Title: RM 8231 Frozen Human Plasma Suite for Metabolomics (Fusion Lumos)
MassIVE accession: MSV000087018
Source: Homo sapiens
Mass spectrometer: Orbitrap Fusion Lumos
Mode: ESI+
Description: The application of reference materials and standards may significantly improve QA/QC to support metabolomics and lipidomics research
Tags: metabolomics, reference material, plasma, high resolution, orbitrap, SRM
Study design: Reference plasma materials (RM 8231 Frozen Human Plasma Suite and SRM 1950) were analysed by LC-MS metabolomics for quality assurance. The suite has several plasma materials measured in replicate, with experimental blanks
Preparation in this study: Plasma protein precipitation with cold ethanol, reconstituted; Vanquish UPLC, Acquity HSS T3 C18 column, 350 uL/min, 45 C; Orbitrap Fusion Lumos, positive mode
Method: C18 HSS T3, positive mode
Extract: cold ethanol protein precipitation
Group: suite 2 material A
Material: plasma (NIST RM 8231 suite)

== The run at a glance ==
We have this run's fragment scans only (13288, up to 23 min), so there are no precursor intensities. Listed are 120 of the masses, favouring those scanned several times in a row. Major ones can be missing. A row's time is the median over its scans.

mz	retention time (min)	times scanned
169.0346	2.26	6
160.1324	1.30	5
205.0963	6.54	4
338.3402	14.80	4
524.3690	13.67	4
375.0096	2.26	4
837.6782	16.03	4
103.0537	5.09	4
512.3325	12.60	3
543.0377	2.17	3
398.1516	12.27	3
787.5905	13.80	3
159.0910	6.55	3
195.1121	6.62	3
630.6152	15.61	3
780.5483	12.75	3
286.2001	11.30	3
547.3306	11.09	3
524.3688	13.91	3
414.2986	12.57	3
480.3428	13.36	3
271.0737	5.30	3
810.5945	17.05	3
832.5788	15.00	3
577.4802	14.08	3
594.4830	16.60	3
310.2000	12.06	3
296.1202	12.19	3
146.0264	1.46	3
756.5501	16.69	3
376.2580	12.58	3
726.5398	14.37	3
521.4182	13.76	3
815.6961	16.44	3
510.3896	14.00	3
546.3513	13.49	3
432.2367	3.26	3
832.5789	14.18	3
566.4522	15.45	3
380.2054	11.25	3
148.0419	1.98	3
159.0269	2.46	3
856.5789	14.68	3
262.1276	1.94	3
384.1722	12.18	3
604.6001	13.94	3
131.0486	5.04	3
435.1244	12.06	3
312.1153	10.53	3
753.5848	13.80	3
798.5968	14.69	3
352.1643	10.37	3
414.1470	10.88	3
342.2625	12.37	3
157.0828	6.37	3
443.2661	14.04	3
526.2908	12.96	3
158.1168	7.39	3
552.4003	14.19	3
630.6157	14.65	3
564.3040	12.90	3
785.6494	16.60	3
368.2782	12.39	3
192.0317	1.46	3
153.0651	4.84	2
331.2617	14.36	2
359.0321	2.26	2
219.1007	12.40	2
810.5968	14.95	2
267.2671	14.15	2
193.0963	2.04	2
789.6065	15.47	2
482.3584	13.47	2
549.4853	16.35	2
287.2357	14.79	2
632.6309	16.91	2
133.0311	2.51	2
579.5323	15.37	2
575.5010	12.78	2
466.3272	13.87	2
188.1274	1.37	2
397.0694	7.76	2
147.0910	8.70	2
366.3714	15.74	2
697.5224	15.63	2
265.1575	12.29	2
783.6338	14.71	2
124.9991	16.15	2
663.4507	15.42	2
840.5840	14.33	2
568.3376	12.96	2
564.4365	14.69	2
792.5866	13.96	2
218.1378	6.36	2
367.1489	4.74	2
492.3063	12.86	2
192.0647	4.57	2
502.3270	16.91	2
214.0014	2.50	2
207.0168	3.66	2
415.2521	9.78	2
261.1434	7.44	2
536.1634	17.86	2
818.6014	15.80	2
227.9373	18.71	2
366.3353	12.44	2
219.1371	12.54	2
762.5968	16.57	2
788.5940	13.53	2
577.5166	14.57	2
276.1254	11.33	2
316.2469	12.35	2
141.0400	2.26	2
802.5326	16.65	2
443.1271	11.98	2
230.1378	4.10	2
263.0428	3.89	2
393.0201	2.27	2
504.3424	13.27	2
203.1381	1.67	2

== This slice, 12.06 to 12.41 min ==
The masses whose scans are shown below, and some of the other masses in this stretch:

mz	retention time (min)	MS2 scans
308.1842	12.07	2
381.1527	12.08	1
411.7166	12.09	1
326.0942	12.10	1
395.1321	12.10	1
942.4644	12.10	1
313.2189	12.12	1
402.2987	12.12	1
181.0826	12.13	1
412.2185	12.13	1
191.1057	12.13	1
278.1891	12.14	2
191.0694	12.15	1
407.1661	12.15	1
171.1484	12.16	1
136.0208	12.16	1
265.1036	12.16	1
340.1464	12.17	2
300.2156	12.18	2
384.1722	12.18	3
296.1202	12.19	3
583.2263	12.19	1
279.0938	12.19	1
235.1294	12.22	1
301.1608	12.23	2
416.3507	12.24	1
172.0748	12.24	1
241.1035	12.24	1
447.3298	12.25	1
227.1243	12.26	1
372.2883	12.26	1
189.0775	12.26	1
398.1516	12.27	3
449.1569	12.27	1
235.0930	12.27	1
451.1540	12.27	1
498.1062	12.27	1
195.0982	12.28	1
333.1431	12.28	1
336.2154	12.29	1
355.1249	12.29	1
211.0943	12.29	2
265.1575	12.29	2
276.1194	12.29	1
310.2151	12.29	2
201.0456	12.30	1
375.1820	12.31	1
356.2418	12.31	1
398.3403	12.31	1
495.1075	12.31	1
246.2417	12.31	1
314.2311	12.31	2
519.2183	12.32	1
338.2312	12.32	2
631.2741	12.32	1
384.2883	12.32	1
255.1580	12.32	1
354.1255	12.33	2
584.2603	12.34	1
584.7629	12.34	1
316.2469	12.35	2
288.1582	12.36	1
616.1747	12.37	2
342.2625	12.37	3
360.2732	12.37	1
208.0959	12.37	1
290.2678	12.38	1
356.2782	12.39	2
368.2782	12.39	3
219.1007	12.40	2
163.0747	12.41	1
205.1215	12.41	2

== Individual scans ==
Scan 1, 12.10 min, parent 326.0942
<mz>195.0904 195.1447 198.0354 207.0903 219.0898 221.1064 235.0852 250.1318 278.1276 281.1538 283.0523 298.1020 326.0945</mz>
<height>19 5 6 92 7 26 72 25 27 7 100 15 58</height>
Best ion formula, uncertain: C17H16N3O2S+.
Peak formulas, by exact mass:
195.0904 = C13H11N2+
198.0354 = C12H8NS+
207.0903 = C14H11N2+
219.0898 = C15H11N2+
221.1064 = C15H13N2+
235.0852 = C15H11N2O+ (loss of C2H5NOS)
250.1318 = C16H16N3+ (loss of CO2S)
278.1276 = C17H16N3O+ (loss of OS)
283.0523 = C15H11N2O2S+ (loss of C2H5N)
326.0945 = C17H16N3O2S+ precursor

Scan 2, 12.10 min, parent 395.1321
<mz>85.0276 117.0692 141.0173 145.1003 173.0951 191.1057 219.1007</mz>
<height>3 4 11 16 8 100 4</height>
Ion formula C19H23O9+; adduct and structure open.
Peak formulas, by exact mass:
117.0692 = C9H9+
141.0173 = C6H5O4+
145.1003 = C11H13+
173.0951 = C12H13O+
191.1057 = C12H15O2+
219.1007 = C13H15O3+

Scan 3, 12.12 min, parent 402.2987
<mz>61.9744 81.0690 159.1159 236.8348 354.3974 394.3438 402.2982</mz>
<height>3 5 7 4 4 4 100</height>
Ion formula C25H40NO3+; adduct and structure open.

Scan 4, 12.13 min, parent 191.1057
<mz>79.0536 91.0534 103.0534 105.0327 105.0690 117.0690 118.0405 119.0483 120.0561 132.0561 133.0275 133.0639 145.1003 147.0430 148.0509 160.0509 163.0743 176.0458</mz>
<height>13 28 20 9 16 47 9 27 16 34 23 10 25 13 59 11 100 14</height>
Ion formula C12H15O2+; adduct and structure open.
Peak formulas, by exact mass:
79.0536 = C6H7+
91.0534 = C7H7+
103.0534 = C8H7+ (loss of C4H8O2)
105.0327 = C7H5O+ (loss of C5H10O)
105.0690 = C8H9+ (loss of C4H6O2)
117.0690 = C9H9+ (loss of C3H6O2)
119.0483 = C8H7O+ (loss of C4H8O)
120.0561 = C8H8O+•
132.0561 = C9H8O+•
133.0275 = C8H5O2+ (loss of C4H10)
133.0639 = C9H9O+ (loss of C3H6O)
145.1003 = C11H13+ (loss of CH2O2)
147.0430 = C9H7O2+ (loss of C3H8)
148.0509 = C9H8O2+•
163.0743 = C10H11O2+ (loss of C2H4)

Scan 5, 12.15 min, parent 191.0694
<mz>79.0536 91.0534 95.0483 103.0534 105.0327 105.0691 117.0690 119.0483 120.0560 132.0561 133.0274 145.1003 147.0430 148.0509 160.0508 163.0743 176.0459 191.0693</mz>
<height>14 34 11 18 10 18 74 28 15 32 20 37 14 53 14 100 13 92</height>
Ion formula C11H11O3+; adduct and structure open.
Peak formulas, by exact mass:
79.0536 = C6H7+
91.0534 = C7H7+
95.0483 = C6H7O+ (loss of C5H4O2)
103.0534 = C8H7+ (loss of C3H4O3)
105.0327 = C7H5O+ (loss of C4H6O2)
105.0691 = C8H9+ (loss of C3H2O3)
117.0690 = C9H9+ (loss of C2H2O3)
119.0483 = C8H7O+ (loss of C3H4O2)
120.0560 = C8H8O+•
132.0561 = C9H8O+•
133.0274 = C8H5O2+ (loss of C3H6O)
147.0430 = C9H7O2+ (loss of C2H4O)
148.0509 = C9H8O2+•
160.0508 = C10H8O2+•
163.0743 = C10H11O2+ (loss of CO)
176.0459 = C10H8O3+•
191.0693 = C11H11O3+ precursor

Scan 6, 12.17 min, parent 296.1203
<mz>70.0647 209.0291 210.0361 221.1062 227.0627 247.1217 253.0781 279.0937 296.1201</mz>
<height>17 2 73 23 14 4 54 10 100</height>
[M+H]+ of C17H17N3S; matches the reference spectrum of c1ccc2c(c1)N=C(N1CCNCC1)c1ccccc1S2. Compound class: Organoheterocyclic compounds > Benzothiazepines.
Peak formulas, by exact mass:
70.0647 = C4H8N+
210.0361 = C13H8NS+ (loss of C4H10N2)
221.1062 = C15H13N2+ (loss of C2H5NS)
227.0627 = C13H11N2S+ (loss of C4H7N)
247.1217 = C17H15N2+ (loss of H3NS)
253.0781 = C15H13N2S+ (loss of C2H5N)
279.0937 = C17H15N2S+ (loss of NH3)
296.1201 = C17H18N3S+ precursor

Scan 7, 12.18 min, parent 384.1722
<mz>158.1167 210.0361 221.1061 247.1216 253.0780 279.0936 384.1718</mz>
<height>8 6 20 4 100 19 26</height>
Neutral formula C21H25N3O2S ([M+H]+); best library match Quetiapine, SMILES c1cccc2c1C(N1CCN(CCOCCO)CC1)=Nc1ccccc1S2. Class: Benzothiazepines.
Peak formulas, by exact mass:
158.1167 = C8H16NO2+
210.0361 = C13H8NS+
221.1061 = C15H13N2+
247.1216 = C17H15N2+
253.0780 = C15H13N2S+
279.0936 = C17H15N2S+
384.1718 = C21H26N3O2S+ precursor

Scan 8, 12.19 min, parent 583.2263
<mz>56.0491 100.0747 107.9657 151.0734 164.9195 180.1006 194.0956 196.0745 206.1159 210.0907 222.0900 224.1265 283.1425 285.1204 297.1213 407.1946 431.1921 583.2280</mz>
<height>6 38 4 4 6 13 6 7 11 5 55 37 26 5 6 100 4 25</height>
C30H35N2O10+; most likely C30H34N2O10 as [M+H]+. No structure assigned.
Peak formulas, by exact mass:
56.0491 = C3H6N+
100.0747 = C5H10NO+
151.0734 = C9H11O2+
180.1006 = C10H14NO2+
194.0956 = C14H12N+
196.0745 = C13H10NO+
206.1159 = C12H16NO2+
210.0907 = C14H12NO+
222.0900 = C15H12NO+
224.1265 = C12H18NO3+
283.1425 = C17H19N2O2+
285.1204 = C16H17N2O3+
297.1213 = C17H17N2O3+
407.1946 = C24H27N2O4+
583.2280 = C30H35N2O10+ precursor

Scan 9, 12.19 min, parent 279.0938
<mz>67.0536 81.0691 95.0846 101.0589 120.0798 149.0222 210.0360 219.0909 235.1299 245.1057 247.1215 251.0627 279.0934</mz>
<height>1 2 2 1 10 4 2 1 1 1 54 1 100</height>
Appears at about the same time as scan 6, and the two masses fit one molecule, C17H17N3S, as [M+H]+ there and [M+H-NH3]+ here. So this ion is probably C17H15N2S+.
Peak formulas, by exact mass:
120.0798 = C8H10N+
210.0360 = C13H8NS+ (loss of C4H7N)
247.1215 = C17H15N2+ (loss of S)
279.0934 = C17H15N2S+ precursor

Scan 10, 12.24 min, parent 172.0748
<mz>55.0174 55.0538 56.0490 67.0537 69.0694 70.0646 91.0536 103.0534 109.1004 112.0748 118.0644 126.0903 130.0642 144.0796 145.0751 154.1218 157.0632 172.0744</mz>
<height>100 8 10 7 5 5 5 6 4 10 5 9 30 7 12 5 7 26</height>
Ion formula C11H10NO+; adduct and structure open. Class: Indoles and derivatives.
Peak formulas, by exact mass:
55.0174 = C3H3O+
56.0490 = C3H6N+
67.0537 = C5H7+
91.0536 = C7H7+ (loss of C4H3NO)
103.0534 = C8H7+ (loss of C3H3NO)
118.0644 = C8H8N+ (loss of C3H2O)
130.0642 = C9H8N+ (loss of C2H2O)
144.0796 = C10H10N+ (loss of CO)
172.0744 = C11H10NO+ precursor

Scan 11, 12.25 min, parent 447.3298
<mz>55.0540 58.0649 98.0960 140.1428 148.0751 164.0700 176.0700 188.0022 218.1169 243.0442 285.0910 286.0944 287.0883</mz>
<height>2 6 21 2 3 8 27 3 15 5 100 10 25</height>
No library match. Formula: undetermined. Low-mass fragments fit 98.0960 C6H12N+, 58.0649 C3H8N+.

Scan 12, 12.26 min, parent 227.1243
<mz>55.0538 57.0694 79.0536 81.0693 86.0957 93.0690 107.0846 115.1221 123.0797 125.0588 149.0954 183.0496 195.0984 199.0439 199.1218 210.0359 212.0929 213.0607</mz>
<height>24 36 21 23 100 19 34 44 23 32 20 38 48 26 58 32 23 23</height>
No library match. Formula: undetermined. Neutral losses: CH4O to 195.0984. Low-mass fragments fit 115.1221 C6H15N2+, 86.0957 C5H12N+, 57.0694 C4H9+, 55.0538 C4H7+.

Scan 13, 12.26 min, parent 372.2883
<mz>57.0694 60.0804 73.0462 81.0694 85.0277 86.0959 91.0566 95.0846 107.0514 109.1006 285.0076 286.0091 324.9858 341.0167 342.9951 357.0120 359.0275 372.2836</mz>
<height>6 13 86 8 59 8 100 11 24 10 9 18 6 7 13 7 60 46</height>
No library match. Formula: undetermined. Low-mass fragments fit 109.1006 C8H13+, 95.0846 C7H11+, 86.0959 C5H12N+, 85.0277 C4H5O2+, 81.0694 C6H9+, 60.0804 C3H10N+, 57.0694 C4H9+.

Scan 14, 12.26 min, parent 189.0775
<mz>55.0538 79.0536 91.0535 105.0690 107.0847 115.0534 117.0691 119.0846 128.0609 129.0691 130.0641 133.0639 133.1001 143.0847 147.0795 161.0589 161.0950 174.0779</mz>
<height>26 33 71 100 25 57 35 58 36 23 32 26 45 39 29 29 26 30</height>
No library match. Formula: undetermined. Low-mass fragments fit 143.0847 C11H11+, 130.0641 C9H8N+, 129.0691 C10H9+, 119.0846 C9H11+, 117.0691 C9H9+, 115.0534 C9H7+, 107.0847 C8H11+, 79.0536 C6H7+, 55.0538 C4H7+.

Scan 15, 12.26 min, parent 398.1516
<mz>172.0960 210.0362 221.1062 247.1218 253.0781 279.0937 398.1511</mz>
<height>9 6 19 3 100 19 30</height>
[M+H]+ of C21H23N3O3S, probably O=C(O)COCCN1CCN(C2=Nc3ccccc3Sc3ccccc32)CC1. Class: Benzothiazepines.
Peak formulas, by exact mass:
172.0960 = C8H14NO3+
210.0362 = C13H8NS+
221.1062 = C15H13N2+
253.0781 = C15H13N2S+
279.0937 = C17H15N2S+
398.1511 = C21H24N3O3S+ precursor
Possible structures for C21H23N3O3S [M+H]+ (probability):
O=C(O)COCCN1CCN(C2=Nc3ccccc3Sc3ccccc32)CC1 (75%)
none of these (25%)

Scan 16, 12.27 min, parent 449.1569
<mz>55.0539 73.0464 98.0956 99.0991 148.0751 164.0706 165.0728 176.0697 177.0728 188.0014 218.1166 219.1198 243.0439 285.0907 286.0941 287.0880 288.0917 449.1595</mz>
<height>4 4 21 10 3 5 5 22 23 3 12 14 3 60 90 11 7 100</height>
Ion formula C23H28Cl2N3O2+; adduct and structure open. What was isolated is the M+1 isotope of that ion.

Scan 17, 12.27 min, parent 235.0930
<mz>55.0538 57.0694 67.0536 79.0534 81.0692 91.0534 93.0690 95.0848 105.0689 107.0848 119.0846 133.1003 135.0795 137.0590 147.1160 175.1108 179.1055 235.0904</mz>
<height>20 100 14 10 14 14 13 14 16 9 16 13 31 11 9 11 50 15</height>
Best ion formula, uncertain: C11H16NaO4+.
Peak formulas, by exact mass:
55.0538 = C4H7+
57.0694 = C4H9+
67.0536 = C5H7+
79.0534 = C6H7+
81.0692 = C6H9+
91.0534 = C7H7+
93.0690 = C7H9+
95.0848 = C7H11+
105.0689 = C8H9+
107.0848 = C8H11+
119.0846 = C9H11+
133.1003 = C10H13+
135.0795 = C9H11O+
137.0590 = C8H9O2+ (loss of C3H7NaO2)
235.0904 = C11H16NaO4+ precursor

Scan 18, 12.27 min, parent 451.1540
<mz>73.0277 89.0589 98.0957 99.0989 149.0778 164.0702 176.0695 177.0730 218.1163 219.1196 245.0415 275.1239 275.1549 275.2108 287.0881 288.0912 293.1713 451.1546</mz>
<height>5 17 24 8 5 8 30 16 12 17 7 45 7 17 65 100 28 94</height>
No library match. Formula: undetermined. Low-mass fragments fit 98.0957 C6H12N+, 89.0589 C4H9O2+, 73.0277 C3H5O2+.

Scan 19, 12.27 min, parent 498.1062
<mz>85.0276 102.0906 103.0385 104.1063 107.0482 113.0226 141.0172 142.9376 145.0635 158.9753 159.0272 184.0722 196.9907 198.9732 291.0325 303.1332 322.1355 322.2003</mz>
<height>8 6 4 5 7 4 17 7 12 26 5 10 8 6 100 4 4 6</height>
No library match. Formula: undetermined. Low-mass fragments fit 141.0172 C6H5O4+, 107.0482 C7H7O+, 104.1063 C5H14NO+, 102.0906 C5H12NO+, 85.0276 C4H5O2+.

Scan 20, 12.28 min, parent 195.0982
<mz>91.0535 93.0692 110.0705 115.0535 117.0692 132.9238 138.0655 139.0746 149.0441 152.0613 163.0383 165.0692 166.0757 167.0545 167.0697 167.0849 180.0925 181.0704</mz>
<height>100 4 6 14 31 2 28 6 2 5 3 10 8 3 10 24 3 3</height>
Best ion formula, uncertain: C9H16NaO3+. Possibly formed in the source.
Peak formulas, by exact mass:
91.0535 = C7H7+
117.0692 = C9H9+
139.0746 = C8H11O2+

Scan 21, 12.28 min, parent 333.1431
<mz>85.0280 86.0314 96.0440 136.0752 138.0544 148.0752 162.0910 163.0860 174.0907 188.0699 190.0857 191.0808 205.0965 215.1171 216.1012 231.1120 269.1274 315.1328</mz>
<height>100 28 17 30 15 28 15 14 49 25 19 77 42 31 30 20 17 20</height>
C17H21N2O5+; most likely C17H20N2O5 as [M+H]+. No structure assigned.
Peak formulas, by exact mass:
85.0280 = C4H5O2+
96.0440 = C5H6NO+
136.0752 = C8H10NO+
138.0544 = C7H8NO2+
148.0752 = C9H10NO+
162.0910 = C10H12NO+
163.0860 = C9H11N2O+
174.0907 = C11H12NO+
188.0699 = C11H10NO2+
190.0857 = C11H12NO2+
191.0808 = C10H11N2O2+
205.0965 = C11H13N2O2+
215.1171 = C13H15N2O+
216.1012 = C13H14NO2+
231.1120 = C13H15N2O2+
269.1274 = C16H17N2O2+ (loss of CH2O2 + H2O)

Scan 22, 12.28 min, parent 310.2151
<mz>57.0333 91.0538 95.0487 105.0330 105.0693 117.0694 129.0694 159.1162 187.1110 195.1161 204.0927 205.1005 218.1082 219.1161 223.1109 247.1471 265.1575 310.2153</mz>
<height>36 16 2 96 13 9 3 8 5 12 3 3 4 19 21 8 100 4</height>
Ion formula C21H28NO+; adduct and structure open. Class: Benzene and substituted derivatives.
Peak formulas, by exact mass:
57.0333 = C3H5O+
91.0538 = C7H7+
105.0330 = C7H5O+
105.0693 = C8H9+
117.0694 = C9H9+
159.1162 = C12H15+
187.1110 = C13H15O+
195.1161 = C15H15+
223.1109 = C16H15O+ (loss of C5H13N)
247.1471 = C19H19+
265.1575 = C19H21O+ (loss of C2H7N)
310.2153 = C21H28NO+ precursor

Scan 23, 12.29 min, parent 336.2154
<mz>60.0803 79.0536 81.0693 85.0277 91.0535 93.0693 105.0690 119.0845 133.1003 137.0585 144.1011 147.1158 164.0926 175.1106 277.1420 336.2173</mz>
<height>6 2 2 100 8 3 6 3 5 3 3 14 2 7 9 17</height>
Ion formula C19H30NO4+; adduct and structure open.
Peak formulas, by exact mass:
60.0803 = C3H10N+
85.0277 = C4H5O2+
91.0535 = C7H7+
105.0690 = C8H9+
133.1003 = C10H13+
147.1158 = C11H15+
175.1106 = C12H15O+
277.1420 = C16H21O4+ (loss of C3H9N)
336.2173 = C19H30NO4+ precursor

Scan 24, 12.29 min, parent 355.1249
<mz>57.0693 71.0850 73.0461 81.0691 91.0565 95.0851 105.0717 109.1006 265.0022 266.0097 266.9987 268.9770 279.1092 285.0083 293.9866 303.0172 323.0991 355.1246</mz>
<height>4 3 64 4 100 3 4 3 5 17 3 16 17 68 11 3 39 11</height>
Comes out with scan 21, and together they fit one molecule, C17H20N2O5, as [M+H]+ there and [M+Na]+ here. So this ion is probably C17H20N2NaO5+.

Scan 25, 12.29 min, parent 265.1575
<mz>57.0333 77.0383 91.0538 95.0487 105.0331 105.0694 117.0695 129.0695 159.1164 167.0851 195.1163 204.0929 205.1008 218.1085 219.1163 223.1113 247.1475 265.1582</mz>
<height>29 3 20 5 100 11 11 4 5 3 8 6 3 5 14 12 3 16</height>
Ion formula C19H21O+; adduct and structure open.
Peak formulas, by exact mass:
57.0333 = C3H5O+
91.0538 = C7H7+
95.0487 = C6H7O+
105.0331 = C7H5O+
105.0694 = C8H9+
117.0695 = C9H9+
129.0695 = C10H9+
159.1164 = C12H15+
195.1163 = C15H15+ (loss of C4H6O)
265.1582 = C19H21O+ precursor
Possible structures for C19H20O [M+H]+ (probability):
4,4-diphenylhept-6-en-3-one, C=CCC(C(=O)CC)(c1ccccc1)c1ccccc1 (35%)
2-ethyl-1,2-diphenylpent-4-en-1-one, C=CCC(CC)(C(=O)c1ccccc1)c1ccccc1 (6%)
CCC(=O)C(=C(CC)c1ccccc1)c1ccccc1 (in silico) (3%)
none of these (56%)

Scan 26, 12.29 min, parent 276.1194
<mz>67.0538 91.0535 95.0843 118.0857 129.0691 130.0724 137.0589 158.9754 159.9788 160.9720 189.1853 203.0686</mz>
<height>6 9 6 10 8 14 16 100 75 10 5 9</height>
Best ion formula, uncertain: C13H19NNaO4+. Another ion of the same compound would help confirm this. Some main peaks are unassigned, so the spectrum may be mixed.

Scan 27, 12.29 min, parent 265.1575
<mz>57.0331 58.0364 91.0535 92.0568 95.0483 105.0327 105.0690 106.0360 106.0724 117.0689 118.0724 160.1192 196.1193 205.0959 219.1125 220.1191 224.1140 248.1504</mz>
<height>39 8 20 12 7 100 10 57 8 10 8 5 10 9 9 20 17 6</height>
Ion formula C19H21O+; adduct and structure open. A better scan would help confirm this.
Peak formulas, by exact mass:
57.0331 = C3H5O+
91.0535 = C7H7+
95.0483 = C6H7O+
105.0327 = C7H5O+
105.0690 = C8H9+
117.0689 = C9H9+
Possible structures for C19H20O [M+H]+ (probability):
4,4-diphenylhept-6-en-3-one, C=CCC(C(=O)CC)(c1ccccc1)c1ccccc1 (32%)
2-ethyl-1,2-diphenylpent-4-en-1-one, C=CCC(CC)(C(=O)c1ccccc1)c1ccccc1 (6%)
none of these (62%)

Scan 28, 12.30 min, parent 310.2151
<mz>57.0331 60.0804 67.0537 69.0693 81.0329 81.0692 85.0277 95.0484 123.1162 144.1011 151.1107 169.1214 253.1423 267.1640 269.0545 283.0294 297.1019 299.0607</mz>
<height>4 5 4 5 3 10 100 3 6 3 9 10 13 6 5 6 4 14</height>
Ion formula C21H28NO+; adduct and structure open. A better scan would help confirm this. Some main peaks are unassigned, so the spectrum may be mixed.

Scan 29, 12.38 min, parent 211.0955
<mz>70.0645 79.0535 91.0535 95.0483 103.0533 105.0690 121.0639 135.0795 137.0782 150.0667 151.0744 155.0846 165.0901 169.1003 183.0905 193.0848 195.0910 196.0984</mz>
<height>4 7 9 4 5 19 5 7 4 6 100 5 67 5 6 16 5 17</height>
C11H15O4+; most likely C11H14O4 as [M+H]+. No structure assigned. Class: Phenylpropanoic acids.
Peak formulas, by exact mass:
79.0535 = C6H7+
91.0535 = C7H7+
103.0533 = C8H7+
105.0690 = C8H9+
121.0639 = C8H9O+ (loss of C3H6O3)
135.0795 = C9H11O+ (loss of C2H4O3)
151.0744 = C9H11O2+ (loss of C2H4O2)
165.0901 = C10H13O2+ (loss of CH2O2)
193.0848 = C11H13O3+ (loss of H2O)
Possible structures for C11H14O4 [M+H]+ (probability):
3-(3,5-dimethoxyphenyl)propanoic acid, COc1cc(CCC(=O)O)cc(OC)c1 (38%)
none of these (62%)

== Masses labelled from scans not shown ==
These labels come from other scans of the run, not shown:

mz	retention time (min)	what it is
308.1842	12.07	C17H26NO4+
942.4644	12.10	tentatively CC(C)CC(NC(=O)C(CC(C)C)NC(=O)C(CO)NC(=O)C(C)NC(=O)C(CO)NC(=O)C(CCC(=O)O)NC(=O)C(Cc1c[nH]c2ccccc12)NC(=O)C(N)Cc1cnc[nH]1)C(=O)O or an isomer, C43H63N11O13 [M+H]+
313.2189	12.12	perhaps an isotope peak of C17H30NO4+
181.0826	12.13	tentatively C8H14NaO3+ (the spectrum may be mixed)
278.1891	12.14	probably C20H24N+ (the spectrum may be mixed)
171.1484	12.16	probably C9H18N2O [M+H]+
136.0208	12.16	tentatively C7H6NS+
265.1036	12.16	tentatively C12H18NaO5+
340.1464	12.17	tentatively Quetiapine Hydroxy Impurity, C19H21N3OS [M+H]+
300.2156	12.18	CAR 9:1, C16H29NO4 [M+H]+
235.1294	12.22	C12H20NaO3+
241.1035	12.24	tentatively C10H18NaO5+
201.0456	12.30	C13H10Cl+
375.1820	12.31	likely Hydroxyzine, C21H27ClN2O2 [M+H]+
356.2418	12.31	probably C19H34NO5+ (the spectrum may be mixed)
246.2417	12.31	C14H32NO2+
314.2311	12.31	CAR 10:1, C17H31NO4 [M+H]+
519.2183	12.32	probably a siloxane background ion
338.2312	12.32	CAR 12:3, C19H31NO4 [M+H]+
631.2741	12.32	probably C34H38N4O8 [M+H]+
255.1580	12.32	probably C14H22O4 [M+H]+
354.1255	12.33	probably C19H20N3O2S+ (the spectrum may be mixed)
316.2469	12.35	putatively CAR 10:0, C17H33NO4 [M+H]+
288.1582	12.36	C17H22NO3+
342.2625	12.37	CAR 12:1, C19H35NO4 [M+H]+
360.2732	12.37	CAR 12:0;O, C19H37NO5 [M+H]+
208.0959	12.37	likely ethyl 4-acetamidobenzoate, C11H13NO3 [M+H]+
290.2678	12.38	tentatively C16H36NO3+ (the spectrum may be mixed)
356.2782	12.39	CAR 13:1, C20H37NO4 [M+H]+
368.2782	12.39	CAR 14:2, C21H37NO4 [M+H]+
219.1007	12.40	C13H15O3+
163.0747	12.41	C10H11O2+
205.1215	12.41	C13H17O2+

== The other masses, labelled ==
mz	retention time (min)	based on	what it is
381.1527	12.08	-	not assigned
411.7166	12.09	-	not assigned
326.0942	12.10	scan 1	tentatively C17H16N3O2S+
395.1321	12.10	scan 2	C19H23O9+
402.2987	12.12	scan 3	probably C25H40NO3+
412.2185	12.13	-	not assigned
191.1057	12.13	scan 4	C12H15O2+
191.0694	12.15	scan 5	C11H11O3+
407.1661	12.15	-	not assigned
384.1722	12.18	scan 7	putatively Quetiapine, C21H25N3O2S [M+H]+
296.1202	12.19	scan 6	putatively c1ccc2c(c1)N=C(N1CCNCC1)c1ccccc1S2, C17H17N3S [M+H]+
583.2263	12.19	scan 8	probably C30H34N2O10 [M+H]+
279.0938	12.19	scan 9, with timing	probably [M+H-NH3]+ of the molecule that gives 296.1202 (putatively c1ccc2c(c1)N=C(N1CCNCC1)c1ccccc1S2)
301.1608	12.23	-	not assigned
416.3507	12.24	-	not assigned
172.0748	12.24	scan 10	C11H10NO+
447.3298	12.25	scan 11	not assigned
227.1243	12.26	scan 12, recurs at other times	not assigned (perhaps background, or a peak's tail)
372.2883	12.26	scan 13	not assigned
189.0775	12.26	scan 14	not assigned
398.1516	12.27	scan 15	likely O=C(O)COCCN1CCN(C2=Nc3ccccc3Sc3ccccc32)CC1, C21H23N3O3S [M+H]+
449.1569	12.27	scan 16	perhaps an isotope peak of C23H28Cl2N3O2+
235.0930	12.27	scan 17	tentatively C11H16NaO4+
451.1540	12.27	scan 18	not assigned
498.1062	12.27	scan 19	not assigned
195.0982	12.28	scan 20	tentatively C9H16NaO3+
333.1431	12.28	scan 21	probably C17H20N2O5 [M+H]+
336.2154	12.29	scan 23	C19H30NO4+
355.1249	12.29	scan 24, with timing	probably [M+Na]+ of the molecule that gives 333.1431 (C17H20N2O5)
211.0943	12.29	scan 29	probably C11H14O4 [M+H]+
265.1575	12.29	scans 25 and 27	C19H21O+
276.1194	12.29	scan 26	tentatively C13H19NNaO4+ (the spectrum may be mixed)
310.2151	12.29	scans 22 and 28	C21H28NO+
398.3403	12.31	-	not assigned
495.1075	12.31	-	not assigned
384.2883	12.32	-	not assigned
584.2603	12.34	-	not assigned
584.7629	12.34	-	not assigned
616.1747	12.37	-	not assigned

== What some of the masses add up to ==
- At 12.19 min, 2 masses probably come from one molecule, putatively c1ccc2c(c1)N=C(N1CCNCC1)c1ccccc1S2 (C17H17N3S): 296.1202 [M+H]+ and 279.0938 [M+H-NH3]+.
- At 12.28 min, 2 masses probably come from one molecule, C17H20N2O5: 333.1431 [M+H]+ and 355.1249 [M+Na]+.